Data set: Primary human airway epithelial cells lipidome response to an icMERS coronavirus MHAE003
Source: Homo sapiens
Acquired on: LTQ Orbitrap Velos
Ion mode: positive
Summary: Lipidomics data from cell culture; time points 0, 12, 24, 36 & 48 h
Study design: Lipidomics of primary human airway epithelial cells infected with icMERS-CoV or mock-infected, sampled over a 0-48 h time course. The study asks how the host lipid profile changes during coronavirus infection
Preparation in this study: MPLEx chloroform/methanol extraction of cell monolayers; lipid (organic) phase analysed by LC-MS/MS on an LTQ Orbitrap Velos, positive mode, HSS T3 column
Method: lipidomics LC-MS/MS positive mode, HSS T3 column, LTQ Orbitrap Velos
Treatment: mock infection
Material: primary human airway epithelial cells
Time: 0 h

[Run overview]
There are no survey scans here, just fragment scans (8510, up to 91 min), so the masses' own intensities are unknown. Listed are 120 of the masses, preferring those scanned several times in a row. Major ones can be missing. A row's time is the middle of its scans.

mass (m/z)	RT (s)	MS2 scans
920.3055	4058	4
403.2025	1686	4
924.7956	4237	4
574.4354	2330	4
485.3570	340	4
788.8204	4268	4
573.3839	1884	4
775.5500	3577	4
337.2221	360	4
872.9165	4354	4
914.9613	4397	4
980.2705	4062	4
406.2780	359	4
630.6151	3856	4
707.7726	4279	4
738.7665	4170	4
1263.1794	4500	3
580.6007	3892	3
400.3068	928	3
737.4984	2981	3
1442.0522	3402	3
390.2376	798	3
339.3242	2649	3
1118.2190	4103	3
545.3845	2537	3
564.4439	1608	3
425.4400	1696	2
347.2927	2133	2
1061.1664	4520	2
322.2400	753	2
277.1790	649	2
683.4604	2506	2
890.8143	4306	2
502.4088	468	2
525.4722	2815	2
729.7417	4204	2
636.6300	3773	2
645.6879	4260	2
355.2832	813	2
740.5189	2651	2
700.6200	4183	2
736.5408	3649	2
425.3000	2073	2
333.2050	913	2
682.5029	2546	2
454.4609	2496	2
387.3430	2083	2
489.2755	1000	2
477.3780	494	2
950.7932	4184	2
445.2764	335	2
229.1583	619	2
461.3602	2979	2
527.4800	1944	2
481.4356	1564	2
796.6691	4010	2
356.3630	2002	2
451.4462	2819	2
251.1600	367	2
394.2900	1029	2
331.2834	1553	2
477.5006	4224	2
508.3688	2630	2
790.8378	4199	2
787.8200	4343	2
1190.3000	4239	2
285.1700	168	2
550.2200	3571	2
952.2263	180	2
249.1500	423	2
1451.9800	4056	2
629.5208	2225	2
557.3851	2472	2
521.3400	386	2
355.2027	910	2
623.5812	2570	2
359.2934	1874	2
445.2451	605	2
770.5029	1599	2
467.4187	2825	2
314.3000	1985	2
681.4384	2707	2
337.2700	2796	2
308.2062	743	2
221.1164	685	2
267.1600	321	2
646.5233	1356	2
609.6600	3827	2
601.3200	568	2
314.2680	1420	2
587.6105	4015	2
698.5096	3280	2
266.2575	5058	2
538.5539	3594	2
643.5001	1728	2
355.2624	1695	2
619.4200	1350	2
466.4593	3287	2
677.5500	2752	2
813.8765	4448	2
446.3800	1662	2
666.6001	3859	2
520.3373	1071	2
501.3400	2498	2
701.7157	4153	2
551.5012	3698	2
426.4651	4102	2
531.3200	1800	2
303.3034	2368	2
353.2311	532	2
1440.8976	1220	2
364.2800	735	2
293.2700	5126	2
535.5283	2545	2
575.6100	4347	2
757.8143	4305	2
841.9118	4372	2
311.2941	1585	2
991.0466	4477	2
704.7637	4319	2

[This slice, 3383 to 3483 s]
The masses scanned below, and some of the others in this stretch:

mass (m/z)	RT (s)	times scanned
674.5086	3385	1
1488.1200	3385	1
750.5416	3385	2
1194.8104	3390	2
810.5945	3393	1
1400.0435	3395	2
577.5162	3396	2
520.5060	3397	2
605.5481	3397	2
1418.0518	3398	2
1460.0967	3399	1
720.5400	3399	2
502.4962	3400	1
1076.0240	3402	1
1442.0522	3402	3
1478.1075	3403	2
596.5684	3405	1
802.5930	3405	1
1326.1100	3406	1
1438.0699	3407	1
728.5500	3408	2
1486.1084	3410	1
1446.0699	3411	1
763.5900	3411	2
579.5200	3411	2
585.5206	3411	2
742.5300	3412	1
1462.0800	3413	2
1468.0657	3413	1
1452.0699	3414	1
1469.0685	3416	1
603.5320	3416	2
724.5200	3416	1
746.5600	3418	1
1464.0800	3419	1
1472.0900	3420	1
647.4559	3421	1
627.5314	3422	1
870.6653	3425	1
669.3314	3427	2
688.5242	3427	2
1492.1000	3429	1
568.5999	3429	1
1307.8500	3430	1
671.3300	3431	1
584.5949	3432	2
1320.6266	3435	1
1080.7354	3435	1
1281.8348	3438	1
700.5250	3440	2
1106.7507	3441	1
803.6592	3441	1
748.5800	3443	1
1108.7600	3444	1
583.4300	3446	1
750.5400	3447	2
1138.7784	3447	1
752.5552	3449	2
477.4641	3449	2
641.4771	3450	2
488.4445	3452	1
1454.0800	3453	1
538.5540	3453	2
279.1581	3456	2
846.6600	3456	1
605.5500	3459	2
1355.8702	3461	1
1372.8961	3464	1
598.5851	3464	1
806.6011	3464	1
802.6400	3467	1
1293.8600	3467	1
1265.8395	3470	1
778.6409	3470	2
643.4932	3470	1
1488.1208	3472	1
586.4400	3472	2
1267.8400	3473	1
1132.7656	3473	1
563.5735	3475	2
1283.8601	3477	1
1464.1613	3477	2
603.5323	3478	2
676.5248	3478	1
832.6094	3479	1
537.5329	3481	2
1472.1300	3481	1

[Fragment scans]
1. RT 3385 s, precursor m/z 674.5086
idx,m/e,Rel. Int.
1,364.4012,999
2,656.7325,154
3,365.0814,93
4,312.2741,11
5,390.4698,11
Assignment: Tentative composition C37H73NO7P+. Much of the strong signal is not assigned to this ion.

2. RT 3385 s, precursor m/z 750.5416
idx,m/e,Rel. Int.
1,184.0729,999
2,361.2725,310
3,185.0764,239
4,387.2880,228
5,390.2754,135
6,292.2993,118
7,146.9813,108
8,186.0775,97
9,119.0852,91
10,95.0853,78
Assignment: Ion formula C43H77NO7P+; adduct and structure open. (p = 0.95) Likely class: Glycerophospholipids.

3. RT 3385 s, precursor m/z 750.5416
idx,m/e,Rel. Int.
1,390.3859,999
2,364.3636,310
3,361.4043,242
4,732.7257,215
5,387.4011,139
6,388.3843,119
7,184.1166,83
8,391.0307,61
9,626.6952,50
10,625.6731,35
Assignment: Ion formula C43H77NO7P+; adduct and structure open. (p = 0.93) Likely class: Glycerophospholipids. A better scan would help confirm this.

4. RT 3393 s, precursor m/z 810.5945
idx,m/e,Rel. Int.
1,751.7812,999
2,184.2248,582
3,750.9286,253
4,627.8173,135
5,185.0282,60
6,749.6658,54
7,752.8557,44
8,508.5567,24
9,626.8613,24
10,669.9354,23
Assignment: Tentative composition C46H85NO8P+. Much of the strong signal is not assigned to this ion.

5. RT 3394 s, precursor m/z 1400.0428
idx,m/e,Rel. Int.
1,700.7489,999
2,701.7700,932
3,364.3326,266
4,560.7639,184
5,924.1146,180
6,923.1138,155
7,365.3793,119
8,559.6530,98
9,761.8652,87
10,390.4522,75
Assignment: Tentative composition C78H149N2O14P2+. This ion alone may not settle the call. Much of the strong signal is not assigned to this ion.

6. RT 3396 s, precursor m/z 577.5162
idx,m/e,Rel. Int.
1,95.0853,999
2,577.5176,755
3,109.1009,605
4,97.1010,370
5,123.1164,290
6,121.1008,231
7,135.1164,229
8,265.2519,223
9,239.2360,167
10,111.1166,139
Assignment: Ion formula C37H69O4+; adduct and structure open. (p = 1.00) Likely class: Glycerolipids.

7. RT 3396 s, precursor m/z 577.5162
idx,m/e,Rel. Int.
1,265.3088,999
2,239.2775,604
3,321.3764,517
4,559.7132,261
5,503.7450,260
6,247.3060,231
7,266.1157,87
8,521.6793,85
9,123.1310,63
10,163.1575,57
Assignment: Ion formula C37H69O4+; adduct and structure open. A better scan would help confirm this.

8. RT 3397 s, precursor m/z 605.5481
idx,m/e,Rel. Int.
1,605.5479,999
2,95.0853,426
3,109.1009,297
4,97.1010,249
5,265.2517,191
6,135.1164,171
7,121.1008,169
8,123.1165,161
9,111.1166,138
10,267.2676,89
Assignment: Likely formula C39H74O5 ([M+H-H2O]+, ion C39H73O4+). (p = 0.95) Likely class: Glycerolipids.

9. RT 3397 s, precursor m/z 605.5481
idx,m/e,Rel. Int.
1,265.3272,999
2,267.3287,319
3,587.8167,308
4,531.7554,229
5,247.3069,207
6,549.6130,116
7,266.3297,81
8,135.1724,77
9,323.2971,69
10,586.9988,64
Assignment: Ion formula C39H73O4+; adduct and structure open. A better scan would help confirm this.

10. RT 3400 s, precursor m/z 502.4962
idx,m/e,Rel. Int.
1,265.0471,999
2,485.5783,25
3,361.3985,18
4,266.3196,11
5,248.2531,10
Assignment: Ion formula C34H64NO+; adduct and structure open. This ion alone may not settle the call.

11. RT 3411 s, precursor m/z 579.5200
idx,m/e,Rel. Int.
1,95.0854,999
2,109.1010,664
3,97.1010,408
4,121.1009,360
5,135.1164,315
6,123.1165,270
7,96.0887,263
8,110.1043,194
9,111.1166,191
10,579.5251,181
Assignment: Small ions: 135.1164 C10H15+, 121.1009 C9H13+, 109.1010 C8H13+, 97.1010 C7H13+, 95.0854 C7H11+.

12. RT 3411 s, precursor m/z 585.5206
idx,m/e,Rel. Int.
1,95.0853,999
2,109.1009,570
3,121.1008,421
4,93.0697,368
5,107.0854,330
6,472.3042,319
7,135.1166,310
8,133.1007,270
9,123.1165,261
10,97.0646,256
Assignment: Tentative composition C39H69O3+. This ion alone may not settle the call. (p = 0.88)

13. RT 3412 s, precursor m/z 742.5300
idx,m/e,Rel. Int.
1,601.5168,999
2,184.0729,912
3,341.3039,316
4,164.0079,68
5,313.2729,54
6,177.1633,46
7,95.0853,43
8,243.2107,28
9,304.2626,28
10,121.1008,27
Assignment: Tentative composition C41H77NO8P+. (p = 0.82) Likely class: Glycerophospholipids.

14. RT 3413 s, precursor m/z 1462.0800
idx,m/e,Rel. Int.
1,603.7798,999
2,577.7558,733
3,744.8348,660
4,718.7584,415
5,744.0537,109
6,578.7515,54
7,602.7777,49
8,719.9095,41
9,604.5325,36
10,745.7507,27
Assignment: Tentative composition C78H156N2NaO16P2+. This ion alone may not settle the call. Much of the strong signal is not assigned to this ion.

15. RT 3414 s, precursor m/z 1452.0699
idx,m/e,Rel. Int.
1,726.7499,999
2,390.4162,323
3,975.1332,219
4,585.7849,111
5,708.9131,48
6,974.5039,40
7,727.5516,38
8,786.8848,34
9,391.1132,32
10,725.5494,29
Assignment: Tentative composition C82H153N2O14P2+. This ion alone may not settle the call. Much of the strong signal is not assigned to this ion.

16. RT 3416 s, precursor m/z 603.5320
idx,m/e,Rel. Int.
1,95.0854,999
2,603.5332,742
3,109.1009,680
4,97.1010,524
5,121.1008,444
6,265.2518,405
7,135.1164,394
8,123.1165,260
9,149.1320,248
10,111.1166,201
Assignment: Ion formula C39H71O4+; adduct and structure open. (p = 1.00)

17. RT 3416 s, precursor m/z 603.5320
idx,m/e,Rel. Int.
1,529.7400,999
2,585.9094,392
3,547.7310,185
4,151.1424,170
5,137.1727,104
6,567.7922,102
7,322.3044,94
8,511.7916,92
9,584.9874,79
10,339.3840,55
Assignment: Tentative composition C39H71O4+.

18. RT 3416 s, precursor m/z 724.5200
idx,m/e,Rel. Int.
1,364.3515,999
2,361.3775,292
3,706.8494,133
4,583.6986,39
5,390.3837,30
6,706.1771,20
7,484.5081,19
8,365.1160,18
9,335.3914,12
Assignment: Tentative composition C41H75NO7P+. A better scan would help confirm this. Much of the strong signal is not assigned to this ion.

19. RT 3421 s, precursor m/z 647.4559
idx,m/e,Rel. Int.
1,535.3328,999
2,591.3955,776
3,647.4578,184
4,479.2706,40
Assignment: [M+H]+ of C42H63O3P, probably Irgafos 168, CC(C)(C)c1ccc(OP(Oc2ccc(C(C)(C)C)cc2C(C)(C)C)Oc2ccc(C(C)(C)C)cc2C(C)(C)C)c(C(C)(C)C)c1. (p = 0.83). Likely class: Benzene and substituted derivatives.
Ranked candidates for C42H63O3P [M+H]+:
- Irgafos 168, CC(C)(C)c1ccc(OP(Oc2ccc(C(C)(C)C)cc2C(C)(C)C)Oc2ccc(C(C)(C)C)cc2C(C)(C)C)c(C(C)(C)C)c1 (0.83)
- other (0.17)

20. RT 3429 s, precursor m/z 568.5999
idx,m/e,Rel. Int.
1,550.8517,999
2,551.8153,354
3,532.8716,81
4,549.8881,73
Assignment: Tentative composition C37H78NO2+.

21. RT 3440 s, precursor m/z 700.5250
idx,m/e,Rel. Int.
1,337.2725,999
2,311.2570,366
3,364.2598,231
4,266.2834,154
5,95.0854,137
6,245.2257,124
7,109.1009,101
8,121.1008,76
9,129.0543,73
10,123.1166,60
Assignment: Level 3: C39H74NO7P | [M+H]+ | PE O-34:3 or isomer.

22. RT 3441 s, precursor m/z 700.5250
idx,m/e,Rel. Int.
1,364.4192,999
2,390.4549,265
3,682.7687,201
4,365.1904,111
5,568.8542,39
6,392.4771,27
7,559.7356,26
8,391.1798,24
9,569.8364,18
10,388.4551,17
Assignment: Tentative composition C39H75NO7P+. A better scan would help confirm this. Much of the strong signal is not assigned to this ion.

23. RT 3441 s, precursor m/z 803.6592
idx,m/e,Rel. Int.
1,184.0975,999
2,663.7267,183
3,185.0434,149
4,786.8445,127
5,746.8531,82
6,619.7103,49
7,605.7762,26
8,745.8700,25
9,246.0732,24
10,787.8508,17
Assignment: Tentatively the lipid SM 40:1;O3 (C45H91N2O7P, [M+H]+). A better scan would help confirm this. (p = 0.68)

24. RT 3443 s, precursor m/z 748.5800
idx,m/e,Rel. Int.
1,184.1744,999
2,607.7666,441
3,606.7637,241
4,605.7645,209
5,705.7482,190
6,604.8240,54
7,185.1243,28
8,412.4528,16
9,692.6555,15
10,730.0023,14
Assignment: Tentative composition C41H83NO8P+. Much of the strong signal is not assigned to this ion.

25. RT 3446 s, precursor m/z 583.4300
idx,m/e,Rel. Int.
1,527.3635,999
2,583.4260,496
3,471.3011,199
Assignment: Likely formula C37H59O3P ([M+H]+, ion C37H60O3P+). (p = 0.75). Likely class: Benzene and substituted derivatives. A better scan would help confirm this.
Ranked candidates for C37H59O3P [M+H]+:
- CCCCC(CC)COP1Oc2c(cc(C(C)(C)C)cc2C(C)(C)C)Cc2cc(C(C)(C)C)cc(C(C)(C)C)c2O1 (0.14)
- CCCCCCCCOP1Oc2c(cc(C(C)(C)C)cc2C(C)(C)C)Cc2cc(C(C)(C)C)cc(C(C)(C)C)c2O1 (0.08)
- other (0.78)

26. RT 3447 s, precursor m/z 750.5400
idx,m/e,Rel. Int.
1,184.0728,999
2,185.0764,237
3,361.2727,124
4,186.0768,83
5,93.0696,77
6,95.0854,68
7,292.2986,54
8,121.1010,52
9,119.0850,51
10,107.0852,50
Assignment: Ion formula C43H77NO7P+; adduct and structure open. (p = 0.95)

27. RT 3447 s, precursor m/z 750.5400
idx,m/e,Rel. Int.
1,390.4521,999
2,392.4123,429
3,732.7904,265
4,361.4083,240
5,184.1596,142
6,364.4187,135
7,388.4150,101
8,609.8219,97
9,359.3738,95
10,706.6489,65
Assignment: Tentative composition C43H77NO7P+. A better scan would help confirm this. Much of the strong signal is not assigned to this ion.

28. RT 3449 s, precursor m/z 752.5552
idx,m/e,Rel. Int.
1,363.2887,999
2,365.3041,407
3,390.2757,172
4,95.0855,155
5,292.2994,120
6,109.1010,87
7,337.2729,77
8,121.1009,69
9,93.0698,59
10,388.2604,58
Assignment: Ion formula C43H79NO7P+; adduct and structure open. (p = 0.97) Likely class: Glycerophospholipids.

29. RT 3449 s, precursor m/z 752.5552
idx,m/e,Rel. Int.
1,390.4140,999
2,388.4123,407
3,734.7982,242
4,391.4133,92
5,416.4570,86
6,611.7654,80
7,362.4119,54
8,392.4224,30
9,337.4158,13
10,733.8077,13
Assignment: Ion formula C43H79NO7P+; adduct and structure open. A better scan would help confirm this. Much of the strong signal is not assigned to this ion.

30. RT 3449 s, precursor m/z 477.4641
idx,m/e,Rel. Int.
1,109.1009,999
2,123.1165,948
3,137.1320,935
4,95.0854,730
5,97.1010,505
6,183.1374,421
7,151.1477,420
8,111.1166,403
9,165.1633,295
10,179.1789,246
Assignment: Ion formula C32H61O2+; adduct and structure open. (p = 0.95)

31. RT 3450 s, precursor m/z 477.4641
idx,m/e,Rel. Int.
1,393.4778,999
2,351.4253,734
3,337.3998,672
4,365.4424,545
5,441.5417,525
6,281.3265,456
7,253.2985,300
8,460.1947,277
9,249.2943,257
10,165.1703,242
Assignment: Ion formula C32H61O2+; adduct and structure open. A better scan would help confirm this. Much of the strong signal is not assigned to this ion.

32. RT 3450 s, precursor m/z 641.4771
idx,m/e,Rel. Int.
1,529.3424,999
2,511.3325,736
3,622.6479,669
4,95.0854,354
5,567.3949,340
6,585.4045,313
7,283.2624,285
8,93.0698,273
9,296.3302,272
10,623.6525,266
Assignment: Small ions: 95.0854 C7H11+, 93.0698 C7H9+.

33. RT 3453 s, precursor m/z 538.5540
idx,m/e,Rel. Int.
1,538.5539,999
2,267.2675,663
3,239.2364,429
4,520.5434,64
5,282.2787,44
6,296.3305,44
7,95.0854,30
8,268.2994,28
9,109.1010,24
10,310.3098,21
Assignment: Ion formula C35H72NO2+; adduct and structure open. (p = 0.93)

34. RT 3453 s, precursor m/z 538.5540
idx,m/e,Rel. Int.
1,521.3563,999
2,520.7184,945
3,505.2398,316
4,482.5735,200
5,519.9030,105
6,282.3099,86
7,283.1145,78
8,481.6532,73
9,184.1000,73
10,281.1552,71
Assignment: Ion formula C35H72NO2+; adduct and structure open. A better scan would help confirm this.

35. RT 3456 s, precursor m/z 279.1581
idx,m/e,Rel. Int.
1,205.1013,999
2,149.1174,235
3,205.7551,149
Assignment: Tentative composition C16H23O4+.

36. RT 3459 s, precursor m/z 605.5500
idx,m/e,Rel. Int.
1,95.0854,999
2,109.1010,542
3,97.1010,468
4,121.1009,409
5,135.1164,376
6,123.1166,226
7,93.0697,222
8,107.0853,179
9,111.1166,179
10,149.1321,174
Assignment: Ion formula C39H73O4+; adduct and structure open. (p = 1.00) Likely class: Glycerolipids.

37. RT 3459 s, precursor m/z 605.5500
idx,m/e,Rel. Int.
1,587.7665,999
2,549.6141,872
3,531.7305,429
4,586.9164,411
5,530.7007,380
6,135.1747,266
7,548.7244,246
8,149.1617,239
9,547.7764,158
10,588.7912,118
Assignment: Ion formula C39H73O4+; adduct and structure open. A better scan would help confirm this.

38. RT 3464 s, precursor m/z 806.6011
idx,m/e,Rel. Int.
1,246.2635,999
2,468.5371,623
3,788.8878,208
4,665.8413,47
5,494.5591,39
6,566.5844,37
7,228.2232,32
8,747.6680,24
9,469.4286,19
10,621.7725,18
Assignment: Tentative composition C47H85NO7P+. A better scan would help confirm this. Much of the strong signal is not assigned to this ion.

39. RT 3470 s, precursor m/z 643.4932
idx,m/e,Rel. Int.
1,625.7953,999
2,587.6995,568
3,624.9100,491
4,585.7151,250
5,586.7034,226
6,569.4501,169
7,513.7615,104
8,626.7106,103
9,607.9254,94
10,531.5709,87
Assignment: Tentative composition C40H67O6+. A better scan would help confirm this.

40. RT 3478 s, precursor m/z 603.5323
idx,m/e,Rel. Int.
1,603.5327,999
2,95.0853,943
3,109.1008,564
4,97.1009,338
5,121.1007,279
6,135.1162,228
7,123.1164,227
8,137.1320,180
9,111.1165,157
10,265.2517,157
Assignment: Likely formula C39H72O5 ([M+H-H2O]+, ion C39H71O4+). (p = 0.91) Likely class: Glycerolipids.

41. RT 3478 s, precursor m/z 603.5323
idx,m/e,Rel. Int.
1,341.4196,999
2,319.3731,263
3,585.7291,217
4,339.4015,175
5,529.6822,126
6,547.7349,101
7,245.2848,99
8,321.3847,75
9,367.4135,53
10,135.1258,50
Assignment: Ion formula C39H71O4+; adduct and structure open. A better scan would help confirm this.

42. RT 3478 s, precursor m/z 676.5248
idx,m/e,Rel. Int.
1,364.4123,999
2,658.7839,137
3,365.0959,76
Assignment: Ion formula C37H75NO7P+; adduct and structure open. A better scan would help confirm this. Much of the strong signal is not assigned to this ion.

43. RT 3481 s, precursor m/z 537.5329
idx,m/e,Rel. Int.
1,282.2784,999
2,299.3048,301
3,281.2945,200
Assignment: Likely N-[2-(hexadecanoylamino)ethyl]hexadecanamide, CCCCCCCCCCCCCCCC(=O)NCCNC(=O)CCCCCCCCCCCCCCC or a close isomer (C34H68N2O2, [M+H]+). (p = 0.73) Likely class: Fatty Acyls.

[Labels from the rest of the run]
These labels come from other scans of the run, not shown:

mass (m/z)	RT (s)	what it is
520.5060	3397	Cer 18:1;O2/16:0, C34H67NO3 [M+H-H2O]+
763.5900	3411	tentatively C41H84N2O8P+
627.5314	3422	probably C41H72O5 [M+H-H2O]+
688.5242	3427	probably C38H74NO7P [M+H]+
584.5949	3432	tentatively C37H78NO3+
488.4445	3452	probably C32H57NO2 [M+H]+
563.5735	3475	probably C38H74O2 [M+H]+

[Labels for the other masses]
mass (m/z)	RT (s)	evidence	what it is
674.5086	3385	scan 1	tentatively C37H73NO7P+ (the spectrum may be mixed)
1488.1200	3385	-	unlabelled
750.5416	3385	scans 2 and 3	C43H77NO7P+
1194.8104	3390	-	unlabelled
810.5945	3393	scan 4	tentatively C46H85NO8P+ (the spectrum may be mixed)
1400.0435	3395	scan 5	tentatively C78H149N2O14P2+ (the spectrum may be mixed)
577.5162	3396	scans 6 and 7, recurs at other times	C37H69O4+ (perhaps background, or a peak's tail)
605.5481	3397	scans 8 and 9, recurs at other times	probably C39H74O5 [M+H-H2O]+ (perhaps background, or a peak's tail)
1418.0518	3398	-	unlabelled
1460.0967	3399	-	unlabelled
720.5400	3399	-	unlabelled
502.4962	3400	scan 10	probably C34H64NO+
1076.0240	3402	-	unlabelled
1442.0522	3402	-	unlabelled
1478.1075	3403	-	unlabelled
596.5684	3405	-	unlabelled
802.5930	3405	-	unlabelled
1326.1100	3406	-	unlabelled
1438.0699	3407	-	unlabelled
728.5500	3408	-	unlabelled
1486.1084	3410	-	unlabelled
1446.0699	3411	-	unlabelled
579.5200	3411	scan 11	unlabelled
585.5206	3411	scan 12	tentatively C39H69O3+
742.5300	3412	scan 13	tentatively C41H77NO8P+
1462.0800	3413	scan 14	tentatively C78H156N2NaO16P2+ (the spectrum may be mixed)
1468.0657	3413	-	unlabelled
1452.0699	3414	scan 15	tentatively C82H153N2O14P2+ (the spectrum may be mixed)
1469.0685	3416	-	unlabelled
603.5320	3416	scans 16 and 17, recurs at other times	C39H71O4+ (perhaps background, or a peak's tail)
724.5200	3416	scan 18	tentatively C41H75NO7P+ (the spectrum may be mixed)
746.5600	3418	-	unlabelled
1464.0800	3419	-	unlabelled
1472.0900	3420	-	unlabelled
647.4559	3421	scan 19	likely Irgafos 168, C42H63O3P [M+H]+, usually a lab contaminant
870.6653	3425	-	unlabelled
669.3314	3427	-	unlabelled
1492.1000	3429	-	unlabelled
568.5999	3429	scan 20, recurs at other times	tentatively C37H78NO2+ (perhaps background, or a peak's tail)
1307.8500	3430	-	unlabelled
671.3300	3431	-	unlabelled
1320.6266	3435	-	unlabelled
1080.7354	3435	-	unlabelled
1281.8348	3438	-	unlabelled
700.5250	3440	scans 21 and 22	tentatively PE O-34:3 or an isomer, C39H74NO7P [M+H]+
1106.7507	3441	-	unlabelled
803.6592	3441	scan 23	tentatively SM 40:1;O3, C45H91N2O7P [M+H]+
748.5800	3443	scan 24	tentatively C41H83NO8P+ (the spectrum may be mixed)
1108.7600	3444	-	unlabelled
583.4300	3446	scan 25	probably C37H59O3P [M+H]+
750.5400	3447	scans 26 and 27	C43H77NO7P+
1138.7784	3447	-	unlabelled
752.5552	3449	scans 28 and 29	C43H79NO7P+
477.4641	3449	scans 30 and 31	C32H61O2+
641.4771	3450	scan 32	unlabelled
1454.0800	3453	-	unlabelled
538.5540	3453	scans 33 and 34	C35H72NO2+
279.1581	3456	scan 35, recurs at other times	tentatively C16H23O4+ (perhaps background, or a peak's tail)
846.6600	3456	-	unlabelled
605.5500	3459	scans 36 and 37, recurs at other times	C39H73O4+ (perhaps background, or a peak's tail)
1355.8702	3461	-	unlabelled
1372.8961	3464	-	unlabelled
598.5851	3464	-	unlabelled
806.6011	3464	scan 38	tentatively C47H85NO7P+ (the spectrum may be mixed)
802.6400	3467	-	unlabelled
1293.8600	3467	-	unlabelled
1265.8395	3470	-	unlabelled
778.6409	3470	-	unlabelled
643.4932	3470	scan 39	tentatively C40H67O6+
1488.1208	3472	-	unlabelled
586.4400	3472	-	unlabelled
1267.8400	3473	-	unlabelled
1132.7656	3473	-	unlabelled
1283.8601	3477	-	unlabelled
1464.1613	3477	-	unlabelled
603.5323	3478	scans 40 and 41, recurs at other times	probably C39H72O5 [M+H-H2O]+ (perhaps background, or a peak's tail)
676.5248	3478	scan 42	probably C37H75NO7P+ (the spectrum may be mixed)
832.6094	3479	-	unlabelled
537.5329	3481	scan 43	likely N-[2-(hexadecanoylamino)ethyl]hexadecanamide or an isomer, C34H68N2O2 [M+H]+, usually a lab contaminant
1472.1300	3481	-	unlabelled